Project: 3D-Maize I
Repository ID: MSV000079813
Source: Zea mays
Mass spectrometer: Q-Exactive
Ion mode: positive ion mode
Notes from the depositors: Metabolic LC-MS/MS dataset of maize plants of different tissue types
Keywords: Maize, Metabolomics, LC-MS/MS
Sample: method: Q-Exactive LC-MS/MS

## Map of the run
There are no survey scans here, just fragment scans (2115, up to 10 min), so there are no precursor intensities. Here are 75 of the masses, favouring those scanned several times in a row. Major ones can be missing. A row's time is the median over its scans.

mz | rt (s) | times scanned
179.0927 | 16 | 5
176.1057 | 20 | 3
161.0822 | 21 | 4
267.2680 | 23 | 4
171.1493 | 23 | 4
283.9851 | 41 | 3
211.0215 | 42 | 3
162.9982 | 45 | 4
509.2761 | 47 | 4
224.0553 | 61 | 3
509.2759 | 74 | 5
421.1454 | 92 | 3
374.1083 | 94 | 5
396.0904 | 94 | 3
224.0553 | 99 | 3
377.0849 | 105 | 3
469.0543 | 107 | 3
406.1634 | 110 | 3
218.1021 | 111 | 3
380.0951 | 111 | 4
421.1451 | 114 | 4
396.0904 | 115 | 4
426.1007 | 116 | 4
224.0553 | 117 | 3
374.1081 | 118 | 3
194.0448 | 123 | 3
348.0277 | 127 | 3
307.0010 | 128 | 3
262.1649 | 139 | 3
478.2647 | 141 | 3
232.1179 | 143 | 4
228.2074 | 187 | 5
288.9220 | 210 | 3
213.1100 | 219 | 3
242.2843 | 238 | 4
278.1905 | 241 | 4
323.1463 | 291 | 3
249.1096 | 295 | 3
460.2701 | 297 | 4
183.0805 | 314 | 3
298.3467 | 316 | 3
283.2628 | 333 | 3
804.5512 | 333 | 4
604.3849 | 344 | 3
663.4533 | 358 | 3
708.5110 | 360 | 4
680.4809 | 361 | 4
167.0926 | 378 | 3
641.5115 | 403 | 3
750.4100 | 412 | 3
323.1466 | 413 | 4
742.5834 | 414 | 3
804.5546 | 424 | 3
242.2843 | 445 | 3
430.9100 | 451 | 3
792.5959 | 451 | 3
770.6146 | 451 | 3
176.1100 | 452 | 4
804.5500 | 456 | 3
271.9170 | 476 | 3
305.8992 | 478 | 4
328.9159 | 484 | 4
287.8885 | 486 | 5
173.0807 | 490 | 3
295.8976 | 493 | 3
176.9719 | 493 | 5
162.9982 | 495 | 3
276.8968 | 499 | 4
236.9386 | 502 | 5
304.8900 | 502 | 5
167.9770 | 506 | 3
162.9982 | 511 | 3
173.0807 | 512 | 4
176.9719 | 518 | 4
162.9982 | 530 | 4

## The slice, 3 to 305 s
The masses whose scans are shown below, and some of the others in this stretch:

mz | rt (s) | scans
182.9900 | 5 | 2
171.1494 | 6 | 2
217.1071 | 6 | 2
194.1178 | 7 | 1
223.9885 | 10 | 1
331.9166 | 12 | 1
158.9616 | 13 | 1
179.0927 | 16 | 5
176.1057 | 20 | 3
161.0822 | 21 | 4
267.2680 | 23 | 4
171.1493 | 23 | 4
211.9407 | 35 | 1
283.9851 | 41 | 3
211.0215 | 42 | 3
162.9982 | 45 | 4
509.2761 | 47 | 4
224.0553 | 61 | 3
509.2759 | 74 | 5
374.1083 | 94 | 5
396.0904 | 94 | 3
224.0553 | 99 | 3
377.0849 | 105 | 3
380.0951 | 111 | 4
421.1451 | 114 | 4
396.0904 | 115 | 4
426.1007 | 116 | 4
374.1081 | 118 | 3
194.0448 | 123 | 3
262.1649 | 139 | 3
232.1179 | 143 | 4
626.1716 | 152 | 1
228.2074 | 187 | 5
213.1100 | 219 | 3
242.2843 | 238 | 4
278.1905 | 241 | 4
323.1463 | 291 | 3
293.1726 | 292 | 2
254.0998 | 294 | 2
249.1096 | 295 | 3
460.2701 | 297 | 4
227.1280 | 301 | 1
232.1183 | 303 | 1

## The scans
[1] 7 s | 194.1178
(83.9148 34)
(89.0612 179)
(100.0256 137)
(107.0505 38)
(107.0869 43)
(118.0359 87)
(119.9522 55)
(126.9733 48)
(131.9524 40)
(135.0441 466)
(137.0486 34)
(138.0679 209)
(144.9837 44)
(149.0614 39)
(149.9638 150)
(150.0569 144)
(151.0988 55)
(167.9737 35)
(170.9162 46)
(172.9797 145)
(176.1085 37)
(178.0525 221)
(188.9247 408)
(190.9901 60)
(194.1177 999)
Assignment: Ion formula probably C11H16NO2+.

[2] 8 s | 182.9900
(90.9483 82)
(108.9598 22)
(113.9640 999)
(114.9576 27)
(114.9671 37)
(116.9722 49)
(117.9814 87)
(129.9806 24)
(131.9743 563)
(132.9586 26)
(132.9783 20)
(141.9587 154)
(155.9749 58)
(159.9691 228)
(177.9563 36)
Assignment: Likely inorganic or metal-containing ion. Confidence 0.80.

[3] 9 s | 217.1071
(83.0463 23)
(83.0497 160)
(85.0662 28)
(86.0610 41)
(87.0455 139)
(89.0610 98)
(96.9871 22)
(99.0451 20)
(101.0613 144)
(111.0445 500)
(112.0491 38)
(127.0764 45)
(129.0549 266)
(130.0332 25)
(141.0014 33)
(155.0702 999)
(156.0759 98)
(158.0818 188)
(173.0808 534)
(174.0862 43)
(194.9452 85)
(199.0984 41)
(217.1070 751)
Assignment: Ion formula probably C10H17O5+. This spectrum alone may not be enough to confirm it. Confidence 0.79.
Possible structures for C10H16O5 [M+H]+ (probability):
  Lactone G (AA-DEG), O=C1CCCCC(=O)OCCOCCO1: 0.45
  none of these: 0.55
Peak formulas, by exact mass:
  83.0497 = C5H7O+
  111.0445 = C6H7O2+
  127.0764 = C7H11O2+
  129.0549 = C6H9O3+
  155.0702 = C8H11O3+
  173.0808 = C8H13O4+
  217.1070 = C10H17O5+ precursor

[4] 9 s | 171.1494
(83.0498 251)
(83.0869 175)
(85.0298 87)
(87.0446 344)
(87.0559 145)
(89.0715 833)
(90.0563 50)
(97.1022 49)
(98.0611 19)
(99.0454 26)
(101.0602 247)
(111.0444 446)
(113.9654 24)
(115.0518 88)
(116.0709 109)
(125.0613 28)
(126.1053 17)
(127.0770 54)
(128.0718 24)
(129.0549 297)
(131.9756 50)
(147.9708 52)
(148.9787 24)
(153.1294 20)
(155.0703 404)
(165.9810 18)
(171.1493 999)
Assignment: Ion formula probably C9H19N2O+.

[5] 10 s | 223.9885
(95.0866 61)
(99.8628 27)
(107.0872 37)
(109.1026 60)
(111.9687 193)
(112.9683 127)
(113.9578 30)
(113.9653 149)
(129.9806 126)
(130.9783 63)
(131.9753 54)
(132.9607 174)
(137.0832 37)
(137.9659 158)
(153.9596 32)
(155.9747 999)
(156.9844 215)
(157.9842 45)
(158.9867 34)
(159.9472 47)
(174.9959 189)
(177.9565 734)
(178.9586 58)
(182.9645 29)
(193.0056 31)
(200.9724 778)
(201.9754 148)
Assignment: Likely inorganic or metal-containing ion. Confidence 0.80.

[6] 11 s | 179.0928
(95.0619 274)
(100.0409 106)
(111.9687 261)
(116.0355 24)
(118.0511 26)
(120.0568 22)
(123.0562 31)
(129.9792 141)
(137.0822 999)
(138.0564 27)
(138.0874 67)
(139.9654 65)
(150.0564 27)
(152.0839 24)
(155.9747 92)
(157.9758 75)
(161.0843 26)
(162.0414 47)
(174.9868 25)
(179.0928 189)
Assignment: Ion formula probably C8H11N4O+. Confidence 0.80.
Peak formulas, by exact mass:
  137.0822 = C6H9N4+
  179.0928 = C8H11N4O+ precursor

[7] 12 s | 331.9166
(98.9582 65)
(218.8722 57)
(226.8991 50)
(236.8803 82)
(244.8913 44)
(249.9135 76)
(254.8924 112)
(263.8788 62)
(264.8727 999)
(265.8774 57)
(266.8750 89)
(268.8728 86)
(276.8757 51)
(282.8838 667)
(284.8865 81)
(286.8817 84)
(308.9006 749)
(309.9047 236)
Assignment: Likely inorganic or metal-containing ion. Confidence 0.80.

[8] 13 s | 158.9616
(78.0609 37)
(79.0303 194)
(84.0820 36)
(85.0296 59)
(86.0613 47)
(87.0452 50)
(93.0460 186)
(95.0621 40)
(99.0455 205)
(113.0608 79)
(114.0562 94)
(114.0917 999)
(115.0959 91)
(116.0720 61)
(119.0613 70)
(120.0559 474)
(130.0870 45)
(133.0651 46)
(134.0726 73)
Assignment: No confident formula. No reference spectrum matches.

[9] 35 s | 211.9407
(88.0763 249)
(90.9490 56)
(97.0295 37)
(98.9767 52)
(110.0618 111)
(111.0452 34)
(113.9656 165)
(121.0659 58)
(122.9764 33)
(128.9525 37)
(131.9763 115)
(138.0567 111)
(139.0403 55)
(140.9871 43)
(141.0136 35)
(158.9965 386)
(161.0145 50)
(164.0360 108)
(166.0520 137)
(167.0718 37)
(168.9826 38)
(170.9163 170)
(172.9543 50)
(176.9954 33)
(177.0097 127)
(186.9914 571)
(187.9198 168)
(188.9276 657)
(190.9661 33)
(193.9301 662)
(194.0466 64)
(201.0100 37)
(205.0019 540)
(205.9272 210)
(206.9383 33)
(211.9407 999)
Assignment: Mass differences fit H2O to 193.9301. No confident formula. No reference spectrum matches.

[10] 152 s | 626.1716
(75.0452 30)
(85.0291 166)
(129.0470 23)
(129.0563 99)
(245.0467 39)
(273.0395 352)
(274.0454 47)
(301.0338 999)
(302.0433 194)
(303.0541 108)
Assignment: Likely formula C27H28O16 ([M+NH4]+, ion C27H32NO16+).

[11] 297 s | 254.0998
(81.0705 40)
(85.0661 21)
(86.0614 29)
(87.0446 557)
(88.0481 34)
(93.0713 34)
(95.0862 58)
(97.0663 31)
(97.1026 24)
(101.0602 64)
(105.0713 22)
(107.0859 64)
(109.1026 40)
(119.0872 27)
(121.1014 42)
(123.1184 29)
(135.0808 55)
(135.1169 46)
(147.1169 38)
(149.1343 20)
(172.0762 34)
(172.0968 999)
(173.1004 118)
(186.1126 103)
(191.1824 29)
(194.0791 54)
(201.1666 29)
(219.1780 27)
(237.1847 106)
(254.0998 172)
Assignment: [M+Na]+ of C10H17NO5; best candidate, uncertain: 2-[acetyl(2-acetyloxyethyl)amino]ethyl acetate, CC(=O)OCCN(CCOC(C)=O)C(C)=O. Confidence 0.61.
Possible structures for C10H17NO5 [M+Na]+ (probability):
  2-[acetyl(2-acetyloxyethyl)amino]ethyl acetate, CC(=O)OCCN(CCOC(C)=O)C(C)=O: 0.61
  none of these: 0.39
Peak formulas, by exact mass:
  81.0705 = C6H9+
  87.0446 = C4H7O2+
  95.0862 = C7H11+
  101.0602 = C5H9O2+
  107.0859 = C8H11+
  121.1014 = C9H13+
  135.0808 = C9H11O+
  172.0968 = C8H14NO3+
  186.1126 = C9H16NO3+
  194.0791 = C8H13NNaO3+
  254.0998 = C10H17NNaO5+ precursor

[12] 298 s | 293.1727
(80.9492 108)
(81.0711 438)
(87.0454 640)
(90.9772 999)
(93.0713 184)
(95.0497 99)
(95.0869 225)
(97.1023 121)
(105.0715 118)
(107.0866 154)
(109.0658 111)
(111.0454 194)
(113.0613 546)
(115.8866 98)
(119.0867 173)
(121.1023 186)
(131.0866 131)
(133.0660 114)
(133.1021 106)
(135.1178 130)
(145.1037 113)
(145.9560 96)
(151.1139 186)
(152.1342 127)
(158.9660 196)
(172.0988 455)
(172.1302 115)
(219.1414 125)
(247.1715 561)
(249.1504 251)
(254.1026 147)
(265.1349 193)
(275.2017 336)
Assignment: By mass alone: 135.1178 C10H15+, 95.0497 C6H7O+. No confident formula. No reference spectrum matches.

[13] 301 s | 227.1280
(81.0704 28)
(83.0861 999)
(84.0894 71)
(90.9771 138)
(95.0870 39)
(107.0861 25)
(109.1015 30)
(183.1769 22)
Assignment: [M+H]+ of C12H18O4; a weak lead is 1,6-Bis(acryloyloxy)hexane, C=CC(=O)OCCCCCCOC(=O)C=C or something close to it. Confidence 0.54.
Possible structures for C12H18O4 [M+H]+ (probability):
  1,6-Bis(acryloyloxy)hexane, C=CC(=O)OCCCCCCOC(=O)C=C: 0.47
  (3-methyl-5-prop-2-enoyloxypentyl) prop-2-enoate, C=CC(=O)OCCC(C)CCOC(=O)C=C: 0.08
  5-prop-2-enoyloxyhexyl prop-2-enoate, C=CC(=O)OCCCCC(C)OC(=O)C=C: 0.04
  2-prop-2-enoyloxyhexyl prop-2-enoate, C=CC(=O)OCC(CCCC)OC(=O)C=C: 0.04
  none of these: 0.37
Peak formulas, by exact mass:
  83.0861 = C6H11+

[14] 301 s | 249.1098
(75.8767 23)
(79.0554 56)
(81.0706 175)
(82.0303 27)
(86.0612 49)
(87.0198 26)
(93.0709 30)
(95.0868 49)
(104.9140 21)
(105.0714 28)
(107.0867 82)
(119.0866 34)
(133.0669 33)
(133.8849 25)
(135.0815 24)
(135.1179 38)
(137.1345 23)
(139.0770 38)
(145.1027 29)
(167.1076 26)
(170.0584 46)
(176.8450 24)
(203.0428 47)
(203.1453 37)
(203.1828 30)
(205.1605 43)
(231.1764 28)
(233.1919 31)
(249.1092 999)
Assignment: Ion formula probably C12H18NaO4+. This scan alone may not settle the call.

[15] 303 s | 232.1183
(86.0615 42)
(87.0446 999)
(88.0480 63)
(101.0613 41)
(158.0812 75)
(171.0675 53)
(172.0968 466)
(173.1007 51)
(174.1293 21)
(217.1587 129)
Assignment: [M+H]+ of C10H17NO5; best candidate, uncertain: 2-[acetyl(2-acetyloxyethyl)amino]ethyl acetate, CC(=O)OCCN(CCOC(C)=O)C(C)=O. Confidence 0.51.
Possible structures for C10H17NO5 [M+H]+ (probability):
  2-[acetyl(2-acetyloxyethyl)amino]ethyl acetate, CC(=O)OCCN(CCOC(C)=O)C(C)=O: 0.51
  none of these: 0.49
Peak formulas, by exact mass:
  87.0446 = C4H7O2+
  158.0812 = C7H12NO3+
  172.0968 = C8H14NO3+

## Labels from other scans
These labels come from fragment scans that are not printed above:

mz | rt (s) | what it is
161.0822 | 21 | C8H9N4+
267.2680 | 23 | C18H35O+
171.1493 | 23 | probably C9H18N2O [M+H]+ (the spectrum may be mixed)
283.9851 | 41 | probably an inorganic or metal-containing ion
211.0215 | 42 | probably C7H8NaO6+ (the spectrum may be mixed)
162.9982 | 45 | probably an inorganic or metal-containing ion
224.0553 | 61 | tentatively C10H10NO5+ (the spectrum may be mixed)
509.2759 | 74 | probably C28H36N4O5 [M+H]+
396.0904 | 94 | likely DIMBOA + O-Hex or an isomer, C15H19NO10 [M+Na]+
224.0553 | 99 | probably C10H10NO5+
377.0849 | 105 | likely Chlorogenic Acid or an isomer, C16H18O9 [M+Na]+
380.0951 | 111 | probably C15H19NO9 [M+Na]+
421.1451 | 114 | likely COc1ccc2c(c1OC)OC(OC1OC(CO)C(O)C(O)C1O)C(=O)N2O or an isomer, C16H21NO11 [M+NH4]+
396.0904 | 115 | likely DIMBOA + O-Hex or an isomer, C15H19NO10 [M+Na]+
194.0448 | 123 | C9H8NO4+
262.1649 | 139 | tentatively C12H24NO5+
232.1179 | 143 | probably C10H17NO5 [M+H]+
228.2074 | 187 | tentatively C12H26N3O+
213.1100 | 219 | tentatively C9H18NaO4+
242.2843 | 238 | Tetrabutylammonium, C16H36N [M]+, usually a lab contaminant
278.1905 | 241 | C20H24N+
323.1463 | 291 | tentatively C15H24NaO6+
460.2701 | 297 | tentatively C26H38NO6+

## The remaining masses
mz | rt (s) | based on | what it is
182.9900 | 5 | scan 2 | probably an inorganic or metal-containing ion
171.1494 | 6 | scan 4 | tentatively C9H19N2O+
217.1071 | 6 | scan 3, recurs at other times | tentatively C10H17O5+ (perhaps background, or a peak's tail)
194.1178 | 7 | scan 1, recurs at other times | tentatively C11H16NO2+ (perhaps background, or a peak's tail)
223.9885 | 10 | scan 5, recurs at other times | probably an inorganic or metal-containing ion (perhaps background, or a peak's tail)
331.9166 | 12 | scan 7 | probably an inorganic or metal-containing ion
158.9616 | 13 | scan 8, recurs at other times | unknown (perhaps background, or a peak's tail)
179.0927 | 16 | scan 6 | tentatively C8H11N4O+
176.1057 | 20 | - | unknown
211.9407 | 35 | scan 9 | unknown
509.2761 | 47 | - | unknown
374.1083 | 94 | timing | probably [M+H]+ of the molecule that gives 396.0904 (likely DIMBOA + O-Hex or an isomer)
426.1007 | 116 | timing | probably [M+Na]+ of the molecule that gives 421.1451 (C16H21NO11)
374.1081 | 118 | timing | probably [M+H]+ of the molecule that gives 396.0904 (likely DIMBOA + O-Hex or an isomer)
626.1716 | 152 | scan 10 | probably C27H28O16 [M+NH4]+
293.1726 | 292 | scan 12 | unknown
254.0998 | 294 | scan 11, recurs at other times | tentatively 2-[acetyl(2-acetyloxyethyl)amino]ethyl acetate, C10H17NO5 [M+Na]+, usually a lab contaminant (perhaps background, or a peak's tail)
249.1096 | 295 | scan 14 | tentatively C12H18NaO4+
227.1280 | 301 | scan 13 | tentatively 1,6-Bis(acryloyloxy)hexane or an isomer, C12H18O4 [M+H]+, usually a lab contaminant
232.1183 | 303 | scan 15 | tentatively 2-[acetyl(2-acetyloxyethyl)amino]ethyl acetate, C10H17NO5 [M+H]+, usually a lab contaminant

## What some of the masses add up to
- At 94 s, 2 masses probably come from one molecule, likely DIMBOA + O-Hex or an isomer (C15H19NO10): 396.0904 [M+Na]+ and 374.1083 [M+H]+.
- At 114 s, 2 masses probably come from one molecule, likely COc1ccc2c(c1OC)OC(OC1OC(CO)C(O)C(O)C1O)C(=O)N2O or an isomer (C16H21NO11): 421.1451 [M+NH4]+ and 426.1007 [M+Na]+.
- At 115 s, 2 masses probably come from one molecule, likely DIMBOA + O-Hex or an isomer (C15H19NO10): 396.0904 [M+Na]+ and 374.1081 [M+H]+.